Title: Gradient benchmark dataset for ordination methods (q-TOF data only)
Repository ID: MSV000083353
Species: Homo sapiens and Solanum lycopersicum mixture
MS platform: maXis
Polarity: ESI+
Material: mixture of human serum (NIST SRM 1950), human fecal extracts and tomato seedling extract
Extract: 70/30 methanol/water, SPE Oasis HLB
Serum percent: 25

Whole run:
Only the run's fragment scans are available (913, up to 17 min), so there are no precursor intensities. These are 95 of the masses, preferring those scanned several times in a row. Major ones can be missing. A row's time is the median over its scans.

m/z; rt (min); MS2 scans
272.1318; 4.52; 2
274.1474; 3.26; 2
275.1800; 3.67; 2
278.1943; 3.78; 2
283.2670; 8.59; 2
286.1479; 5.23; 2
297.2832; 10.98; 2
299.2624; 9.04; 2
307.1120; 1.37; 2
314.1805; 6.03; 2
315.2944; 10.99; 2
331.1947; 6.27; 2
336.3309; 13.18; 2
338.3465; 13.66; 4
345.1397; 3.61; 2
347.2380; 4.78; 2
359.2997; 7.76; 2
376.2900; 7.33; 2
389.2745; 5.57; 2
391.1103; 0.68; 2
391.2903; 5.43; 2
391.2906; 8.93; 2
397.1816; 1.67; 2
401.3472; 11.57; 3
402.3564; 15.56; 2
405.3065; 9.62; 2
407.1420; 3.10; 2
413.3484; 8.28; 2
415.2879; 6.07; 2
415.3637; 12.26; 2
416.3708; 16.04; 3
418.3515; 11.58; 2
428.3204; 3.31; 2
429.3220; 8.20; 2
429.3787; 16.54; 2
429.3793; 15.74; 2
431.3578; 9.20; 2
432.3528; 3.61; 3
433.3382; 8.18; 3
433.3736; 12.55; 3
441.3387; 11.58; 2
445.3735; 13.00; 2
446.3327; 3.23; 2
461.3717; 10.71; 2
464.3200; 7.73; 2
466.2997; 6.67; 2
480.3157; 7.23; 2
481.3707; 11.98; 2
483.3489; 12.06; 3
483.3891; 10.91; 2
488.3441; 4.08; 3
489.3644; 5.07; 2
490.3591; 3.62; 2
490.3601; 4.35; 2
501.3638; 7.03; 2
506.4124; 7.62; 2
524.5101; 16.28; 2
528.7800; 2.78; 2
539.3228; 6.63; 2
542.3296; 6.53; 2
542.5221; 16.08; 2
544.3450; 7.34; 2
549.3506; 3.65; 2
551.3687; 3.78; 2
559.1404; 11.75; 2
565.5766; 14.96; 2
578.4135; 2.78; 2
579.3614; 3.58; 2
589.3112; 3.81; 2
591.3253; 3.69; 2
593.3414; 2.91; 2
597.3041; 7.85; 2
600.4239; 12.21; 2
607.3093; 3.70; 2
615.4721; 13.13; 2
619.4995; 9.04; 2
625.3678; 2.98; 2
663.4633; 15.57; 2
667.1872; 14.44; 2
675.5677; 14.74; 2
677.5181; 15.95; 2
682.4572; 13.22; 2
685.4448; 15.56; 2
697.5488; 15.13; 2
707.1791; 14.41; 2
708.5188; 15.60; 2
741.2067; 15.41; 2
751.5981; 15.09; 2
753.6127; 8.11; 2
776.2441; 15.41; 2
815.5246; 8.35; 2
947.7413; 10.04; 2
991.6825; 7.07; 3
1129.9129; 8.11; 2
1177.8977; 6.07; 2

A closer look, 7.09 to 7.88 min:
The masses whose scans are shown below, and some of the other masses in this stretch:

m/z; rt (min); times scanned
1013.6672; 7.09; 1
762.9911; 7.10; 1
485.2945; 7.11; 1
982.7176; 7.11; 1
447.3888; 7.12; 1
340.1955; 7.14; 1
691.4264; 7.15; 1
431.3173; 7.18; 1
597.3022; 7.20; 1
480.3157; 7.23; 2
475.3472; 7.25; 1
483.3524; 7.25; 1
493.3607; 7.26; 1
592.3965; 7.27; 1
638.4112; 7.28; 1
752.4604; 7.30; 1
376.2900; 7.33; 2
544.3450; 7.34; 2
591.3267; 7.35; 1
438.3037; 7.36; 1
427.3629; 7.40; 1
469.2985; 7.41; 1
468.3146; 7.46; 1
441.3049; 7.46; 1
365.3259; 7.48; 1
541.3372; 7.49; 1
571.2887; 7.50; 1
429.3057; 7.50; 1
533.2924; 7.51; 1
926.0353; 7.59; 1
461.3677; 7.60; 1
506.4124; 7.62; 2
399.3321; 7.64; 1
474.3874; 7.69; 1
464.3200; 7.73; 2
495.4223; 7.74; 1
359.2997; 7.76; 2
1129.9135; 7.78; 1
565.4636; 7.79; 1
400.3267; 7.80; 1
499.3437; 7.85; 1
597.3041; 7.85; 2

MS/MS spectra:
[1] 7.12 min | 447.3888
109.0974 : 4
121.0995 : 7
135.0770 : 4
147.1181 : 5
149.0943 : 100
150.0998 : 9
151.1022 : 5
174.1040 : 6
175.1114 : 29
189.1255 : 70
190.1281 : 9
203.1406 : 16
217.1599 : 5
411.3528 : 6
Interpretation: Ion C29H51O3+, likely [M+H]+ of C29H50O3; structure open. Confidence 0.81. Likely class: Prenol lipids.

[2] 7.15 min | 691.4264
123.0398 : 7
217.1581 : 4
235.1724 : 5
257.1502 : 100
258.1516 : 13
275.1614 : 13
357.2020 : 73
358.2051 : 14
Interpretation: Assigned ions: 257.1502 C15H22NaO2+, 123.0398 C5H8NaO2+. Tentative composition C40H60NaO8+. Confidence 0.82. Likely class: Prenol lipids.
Structure candidates for C20H30O4 [2M+Na]+, most likely first: Crispanone, CC=C(C)C(=O)OC1C=C(C)CCC2(O)C(C(C)C)CC(=O)C12C 0.13 | Lapidine, CC=C(C)C(=O)OC1CC(C)=CC(=O)C2(C)CCC(O)(C(C)C)C12 0.06 | not listed 0.81

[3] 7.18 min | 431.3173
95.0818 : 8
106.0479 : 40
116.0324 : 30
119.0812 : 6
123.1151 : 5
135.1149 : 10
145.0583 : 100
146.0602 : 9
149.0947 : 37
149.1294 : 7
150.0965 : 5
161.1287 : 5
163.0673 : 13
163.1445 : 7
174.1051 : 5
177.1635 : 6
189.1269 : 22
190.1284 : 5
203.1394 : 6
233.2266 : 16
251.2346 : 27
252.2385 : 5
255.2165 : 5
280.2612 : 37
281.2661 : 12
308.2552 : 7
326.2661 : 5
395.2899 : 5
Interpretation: Tentative composition C27H43O4+. A better scan would help confirm this. Much of the strong signal is not assigned to this ion.

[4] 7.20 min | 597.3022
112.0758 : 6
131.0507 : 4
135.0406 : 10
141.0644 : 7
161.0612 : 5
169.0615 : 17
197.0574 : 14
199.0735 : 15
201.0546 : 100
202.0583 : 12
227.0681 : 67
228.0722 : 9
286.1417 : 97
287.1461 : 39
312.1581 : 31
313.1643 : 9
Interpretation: Tentative composition C36H41N2O6+. A better scan would help confirm this. Confidence 0.79.

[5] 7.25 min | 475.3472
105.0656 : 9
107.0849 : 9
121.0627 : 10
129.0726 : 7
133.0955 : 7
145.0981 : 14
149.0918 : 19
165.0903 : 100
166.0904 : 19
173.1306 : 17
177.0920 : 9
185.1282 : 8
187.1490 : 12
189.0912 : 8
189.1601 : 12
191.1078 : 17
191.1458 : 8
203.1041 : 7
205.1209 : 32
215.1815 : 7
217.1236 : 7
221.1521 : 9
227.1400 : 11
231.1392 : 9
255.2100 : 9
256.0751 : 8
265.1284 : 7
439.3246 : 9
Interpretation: Tentative composition C29H47O5+. A better scan would help confirm this. Confidence 0.77.

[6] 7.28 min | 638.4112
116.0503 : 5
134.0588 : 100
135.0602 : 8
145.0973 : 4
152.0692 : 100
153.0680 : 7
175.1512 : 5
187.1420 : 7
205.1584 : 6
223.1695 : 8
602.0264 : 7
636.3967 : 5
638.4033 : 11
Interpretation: [M+H]+ of C38H55NO7; a weak lead is CNc1ccccc1C(=O)OC1CC2(C)C(O)CC3(C)C(C(=O)CC4C5(C)CCC(O)C(C)(CO)C5CCC43C)C2CC1(C)C=O or something close to it. Confidence 0.52. Likely class: Prenol lipids.
Structure candidates for C38H55NO7 [M+H]+, most likely first: CNc1ccccc1C(=O)OC1CC2(C)C(O)CC3(C)C(C(=O)CC4C5(C)CCC(O)C(C)(CO)C5CCC43C)C2CC1(C)C=O 0.25 | CNc1ccccc1C(=O)OC1CC2(C)C(O)CC3(C)C4(C)CCC5C(C)(CO)C(O)CCC5(C)C4CC4OC43C2CC1(C)C=O 0.18 | not listed 0.57

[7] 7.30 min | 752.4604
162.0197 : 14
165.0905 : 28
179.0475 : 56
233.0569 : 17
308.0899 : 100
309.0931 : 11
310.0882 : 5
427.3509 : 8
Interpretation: Ion C39H66N3O9S+, likely [M+H]+ of C39H65N3O9S; structure open. Confidence 0.81.

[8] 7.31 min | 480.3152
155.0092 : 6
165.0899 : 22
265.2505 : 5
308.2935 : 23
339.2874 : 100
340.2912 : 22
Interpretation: Fragment formulas: 339.2874 C21H39O3+, 308.2935 C20H38NO+. Lipid LPE 18:1 (C23H46NO7P, [M+H]+); chains and positions are not fixed. Confidence 0.95.

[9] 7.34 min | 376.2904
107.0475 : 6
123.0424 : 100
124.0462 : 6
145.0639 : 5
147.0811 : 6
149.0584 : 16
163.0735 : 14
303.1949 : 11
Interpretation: Assigned product ions: 303.1949 C19H27O3+, 163.0735 C10H11O2+, 149.0584 C9H9O2+, 147.0811 C10H11O+, 123.0424 C7H7O2+, 107.0475 C7H7O+. The ion is C23H38NO3+. Confidence 0.99. Likely class: Phenols.

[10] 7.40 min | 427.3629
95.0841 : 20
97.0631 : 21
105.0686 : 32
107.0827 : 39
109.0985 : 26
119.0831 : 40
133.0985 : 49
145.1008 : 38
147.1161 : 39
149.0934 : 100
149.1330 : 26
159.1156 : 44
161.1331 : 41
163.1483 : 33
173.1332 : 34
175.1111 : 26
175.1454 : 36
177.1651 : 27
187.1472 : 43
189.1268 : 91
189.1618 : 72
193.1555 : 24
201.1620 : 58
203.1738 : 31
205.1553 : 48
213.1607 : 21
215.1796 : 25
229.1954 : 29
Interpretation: Fragment formulas: 201.1620 C15H21+, 189.1618 C14H21+, 189.1268 C13H17O+, 159.1156 C12H15+. Ion C29H47O2+, likely [M+H]+ of C29H46O2; structure open. Confidence 0.81.

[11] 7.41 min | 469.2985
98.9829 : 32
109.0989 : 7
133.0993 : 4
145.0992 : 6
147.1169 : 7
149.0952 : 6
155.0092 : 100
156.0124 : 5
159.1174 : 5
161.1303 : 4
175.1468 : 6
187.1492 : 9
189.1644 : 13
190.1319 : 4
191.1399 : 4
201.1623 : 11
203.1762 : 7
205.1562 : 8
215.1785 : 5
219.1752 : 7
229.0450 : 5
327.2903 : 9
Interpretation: Tentative composition C22H45O10+. The call may need more than this one scan. Much of the strong signal is not assigned to this ion.

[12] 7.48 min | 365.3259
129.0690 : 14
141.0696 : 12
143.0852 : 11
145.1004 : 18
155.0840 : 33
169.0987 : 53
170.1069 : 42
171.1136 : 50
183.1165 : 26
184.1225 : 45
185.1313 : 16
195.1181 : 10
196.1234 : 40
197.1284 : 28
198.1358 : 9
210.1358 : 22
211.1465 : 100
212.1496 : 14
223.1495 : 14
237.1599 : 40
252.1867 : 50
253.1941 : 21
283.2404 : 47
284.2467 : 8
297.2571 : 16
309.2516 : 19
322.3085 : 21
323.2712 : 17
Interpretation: Tentative composition C27H41+. Confidence 0.75.
Structure candidates, most likely first: Cc1cc2c(c3c1C(C(C)CCCC(C)C)CC3)CCC1CC(O)CCC21C as [M+H-H2O]+ 0.09 | Cc1c2c(cc3c1CCC1(C)C3CCC1C(C)CCCC(C)C)C=CCC2 as [M+H]+ 0.05 | not listed 0.86

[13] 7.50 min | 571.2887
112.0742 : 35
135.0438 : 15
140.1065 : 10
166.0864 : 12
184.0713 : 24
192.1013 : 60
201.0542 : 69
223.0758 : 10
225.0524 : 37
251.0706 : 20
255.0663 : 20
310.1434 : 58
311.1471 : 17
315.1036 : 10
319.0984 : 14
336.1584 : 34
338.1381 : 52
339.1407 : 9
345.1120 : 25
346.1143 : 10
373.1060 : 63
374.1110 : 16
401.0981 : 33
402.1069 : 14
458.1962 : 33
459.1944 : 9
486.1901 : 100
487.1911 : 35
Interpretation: [M+H]+ of C34H38N2O6; a weak lead is O=C(C1C=CC(c2ccc3c(c2)OCO3)C(C=Cc2ccc3c(c2)OCO3)C1C(=O)N1CCCCC1)N1CCCCC1 or something close to it. Confidence 0.51. Likely class: Benzodioxoles.
Structure candidates for C34H38N2O6 [M+H]+, most likely first: O=C(C1C=CC(c2ccc3c(c2)OCO3)C(C=Cc2ccc3c(c2)OCO3)C1C(=O)N1CCCCC1)N1CCCCC1 0.16 | O=C(C1C=CC(c2ccc3c(c2)OCO3)C(C(=O)N2CCCCC2)C1C=Cc1ccc2c(c1)OCO2)N1CCCCC1 0.13 | Pipercyclobutanamide A(rel), O=C(C=CC1C(C=Cc2ccc3c(c2)OCO3)C(C(=O)N2CCCCC2)C1c1ccc2c(c1)OCO2)N1CCCCC1 0.05 | O=C(C=CC1C(c2ccc3c(c2)OCO3)C=CC(C(=O)N2CCCCC2)C1c1ccc2c(c1)OCO2)N1CCCCC1 0.05 | O=C(C1C(C=Cc2ccc3c(c2)OCO3)C(C=Cc2ccc3c(c2)OCO3)C1C(=O)N1CCCCC1)N1CCCCC1 0.03 | not listed 0.58

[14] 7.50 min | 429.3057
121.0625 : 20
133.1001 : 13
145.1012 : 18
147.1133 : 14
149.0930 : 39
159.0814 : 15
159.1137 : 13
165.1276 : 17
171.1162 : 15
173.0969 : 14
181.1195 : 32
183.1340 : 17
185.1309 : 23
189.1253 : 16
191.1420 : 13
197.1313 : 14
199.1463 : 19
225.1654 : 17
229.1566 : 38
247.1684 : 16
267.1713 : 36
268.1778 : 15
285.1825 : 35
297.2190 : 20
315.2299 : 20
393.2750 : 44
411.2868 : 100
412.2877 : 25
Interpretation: Assigned ions: 411.2868 C27H39O3+, 393.2750 C27H37O2+, 285.1825 C19H25O2+, 267.1713 C19H23O+, 229.1566 C16H21O+, 185.1309 C14H17+. Ion C27H41O4+, likely [M+H]+ of C27H40O4; structure open. Confidence 0.88.

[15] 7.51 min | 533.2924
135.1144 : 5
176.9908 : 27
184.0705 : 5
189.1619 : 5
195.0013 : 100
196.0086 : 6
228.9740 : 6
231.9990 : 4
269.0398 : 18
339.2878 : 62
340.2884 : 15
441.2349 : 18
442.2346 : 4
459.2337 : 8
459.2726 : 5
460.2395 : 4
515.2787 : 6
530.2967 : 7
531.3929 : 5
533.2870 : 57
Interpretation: Tentative composition C26H46O9P+. Another ion of the same compound would help confirm this. Confidence 0.52.

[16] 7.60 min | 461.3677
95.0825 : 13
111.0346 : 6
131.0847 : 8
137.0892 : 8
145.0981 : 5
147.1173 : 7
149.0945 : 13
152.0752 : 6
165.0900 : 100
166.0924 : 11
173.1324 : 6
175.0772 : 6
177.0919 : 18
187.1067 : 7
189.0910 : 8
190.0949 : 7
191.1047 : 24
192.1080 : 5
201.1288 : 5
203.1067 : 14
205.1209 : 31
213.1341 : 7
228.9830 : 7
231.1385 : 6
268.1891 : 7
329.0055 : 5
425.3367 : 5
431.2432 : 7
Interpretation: Tentative composition C29H49O4+. A better scan would help confirm this. Confidence 0.87.

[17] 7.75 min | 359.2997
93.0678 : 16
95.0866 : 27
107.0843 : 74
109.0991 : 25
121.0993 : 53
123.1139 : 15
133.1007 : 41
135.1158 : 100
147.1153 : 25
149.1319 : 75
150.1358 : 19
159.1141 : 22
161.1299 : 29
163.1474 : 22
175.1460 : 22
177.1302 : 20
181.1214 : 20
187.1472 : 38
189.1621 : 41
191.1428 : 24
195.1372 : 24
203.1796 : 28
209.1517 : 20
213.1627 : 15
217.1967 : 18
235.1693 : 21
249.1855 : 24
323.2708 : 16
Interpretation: Assigned product ions: 149.1319 C11H17+, 135.1158 C10H15+. [M+H-H2O]+ of C24H40O3; best candidate, uncertain: Lithocholic acid, CC(CCC(=O)O)C1CCC2C3CCC4CC(O)CCC4(C)C3CCC12C. Confidence 0.58.
Structure candidates for C24H40O3 [M+H-H2O]+, most likely first: Lithocholic acid, CC(CCC(=O)O)C1CCC2C3CCC4CC(O)CCC4(C)C3CCC12C 0.58 | CC(CCC(=O)O)C1CCC2C3CCC4CCCC(O)C4(C)C3CCC12C 0.04 | 7alpha-Hydroxy-5beta-cholan-24-oic Acid, CC(CCC(=O)O)C1CCC2C3C(O)CC4CCCCC4(C)C3CCC12C 0.03 | not listed 0.35

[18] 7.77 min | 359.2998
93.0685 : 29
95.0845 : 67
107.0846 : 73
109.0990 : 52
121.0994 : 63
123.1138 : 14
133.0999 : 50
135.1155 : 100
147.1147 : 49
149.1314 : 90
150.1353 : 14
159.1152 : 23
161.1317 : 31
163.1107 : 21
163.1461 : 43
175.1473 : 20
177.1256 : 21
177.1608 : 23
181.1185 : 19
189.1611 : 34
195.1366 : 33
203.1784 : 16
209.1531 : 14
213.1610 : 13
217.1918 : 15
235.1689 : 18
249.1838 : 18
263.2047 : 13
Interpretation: Fragments: 149.1314 C11H17+, 135.1155 C10H15+, 107.0846 C8H11+. [M+H-H2O]+ of C24H40O3; best candidate, uncertain: Lithocholic acid, CC(CCC(=O)O)C1CCC2C3CCC4CC(O)CCC4(C)C3CCC12C. Confidence 0.60. Likely class: Steroids and steroid derivatives.
Structure candidates for C24H40O3 [M+H-H2O]+, most likely first: Lithocholic acid, CC(CCC(=O)O)C1CCC2C3CCC4CC(O)CCC4(C)C3CCC12C 0.60 | CC(CCC(=O)O)C1CCC2C3CCC4CCCC(O)C4(C)C3CCC12C 0.04 | 7alpha-Hydroxy-5beta-cholan-24-oic Acid, CC(CCC(=O)O)C1CCC2C3C(O)CC4CCCCC4(C)C3CCC12C 0.03 | not listed 0.33

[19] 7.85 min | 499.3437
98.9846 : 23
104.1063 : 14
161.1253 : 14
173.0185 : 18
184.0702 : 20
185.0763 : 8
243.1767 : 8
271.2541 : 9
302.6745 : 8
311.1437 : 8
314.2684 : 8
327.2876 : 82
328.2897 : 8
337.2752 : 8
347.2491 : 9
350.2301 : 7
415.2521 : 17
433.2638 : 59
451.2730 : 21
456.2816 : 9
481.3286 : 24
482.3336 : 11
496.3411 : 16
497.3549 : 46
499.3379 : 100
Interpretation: Losses from the precursor: H2O to 481.3286. Tentative composition C31H47O5+. Another ion of the same compound would help confirm this.

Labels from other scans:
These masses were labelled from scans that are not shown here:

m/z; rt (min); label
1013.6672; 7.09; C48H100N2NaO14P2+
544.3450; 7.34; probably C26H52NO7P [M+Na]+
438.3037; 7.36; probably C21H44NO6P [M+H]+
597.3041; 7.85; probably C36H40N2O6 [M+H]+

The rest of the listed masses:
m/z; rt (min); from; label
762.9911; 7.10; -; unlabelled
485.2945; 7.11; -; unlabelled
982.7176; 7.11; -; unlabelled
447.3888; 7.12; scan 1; probably C29H50O3 [M+H]+
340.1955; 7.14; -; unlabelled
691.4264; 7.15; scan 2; tentatively C40H60NaO8+
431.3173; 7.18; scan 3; tentatively C27H43O4+ (the spectrum may be mixed)
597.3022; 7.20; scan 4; tentatively C36H41N2O6+
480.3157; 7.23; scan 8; LPE 18:1, C23H46NO7P [M+H]+
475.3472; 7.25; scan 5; tentatively C29H47O5+
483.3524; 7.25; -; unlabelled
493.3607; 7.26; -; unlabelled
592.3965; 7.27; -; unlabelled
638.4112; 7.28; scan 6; tentatively CNc1ccccc1C(=O)OC1CC2(C)C(O)CC3(C)C(C(=O)CC4C5(C)CCC(O)C(C)(CO)C5CCC43C)C2CC1(C)C=O or an isomer, C38H55NO7 [M+H]+
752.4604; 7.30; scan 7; probably C39H65N3O9S [M+H]+
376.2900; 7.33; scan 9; C23H38NO3+
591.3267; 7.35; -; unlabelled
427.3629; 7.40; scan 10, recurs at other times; probably C29H46O2 [M+H]+ (perhaps background, or a peak's tail)
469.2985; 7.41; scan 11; tentatively C22H45O10+ (the spectrum may be mixed)
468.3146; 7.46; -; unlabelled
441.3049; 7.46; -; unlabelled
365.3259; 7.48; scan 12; tentatively C27H41+
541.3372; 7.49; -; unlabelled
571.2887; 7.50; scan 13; tentatively O=C(C1C=CC(c2ccc3c(c2)OCO3)C(C=Cc2ccc3c(c2)OCO3)C1C(=O)N1CCCCC1)N1CCCCC1 or an isomer, C34H38N2O6 [M+H]+
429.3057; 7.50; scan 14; probably C27H40O4 [M+H]+
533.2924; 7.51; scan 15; tentatively C26H46O9P+
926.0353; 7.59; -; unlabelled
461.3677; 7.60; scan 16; tentatively C29H49O4+
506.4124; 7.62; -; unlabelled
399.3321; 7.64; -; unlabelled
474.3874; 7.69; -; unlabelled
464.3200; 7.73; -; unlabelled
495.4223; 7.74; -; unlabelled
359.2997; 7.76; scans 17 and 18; tentatively Lithocholic acid, C24H40O3 [M+H-H2O]+
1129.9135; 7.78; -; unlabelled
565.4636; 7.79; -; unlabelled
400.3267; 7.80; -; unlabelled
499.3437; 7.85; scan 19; tentatively C31H47O5+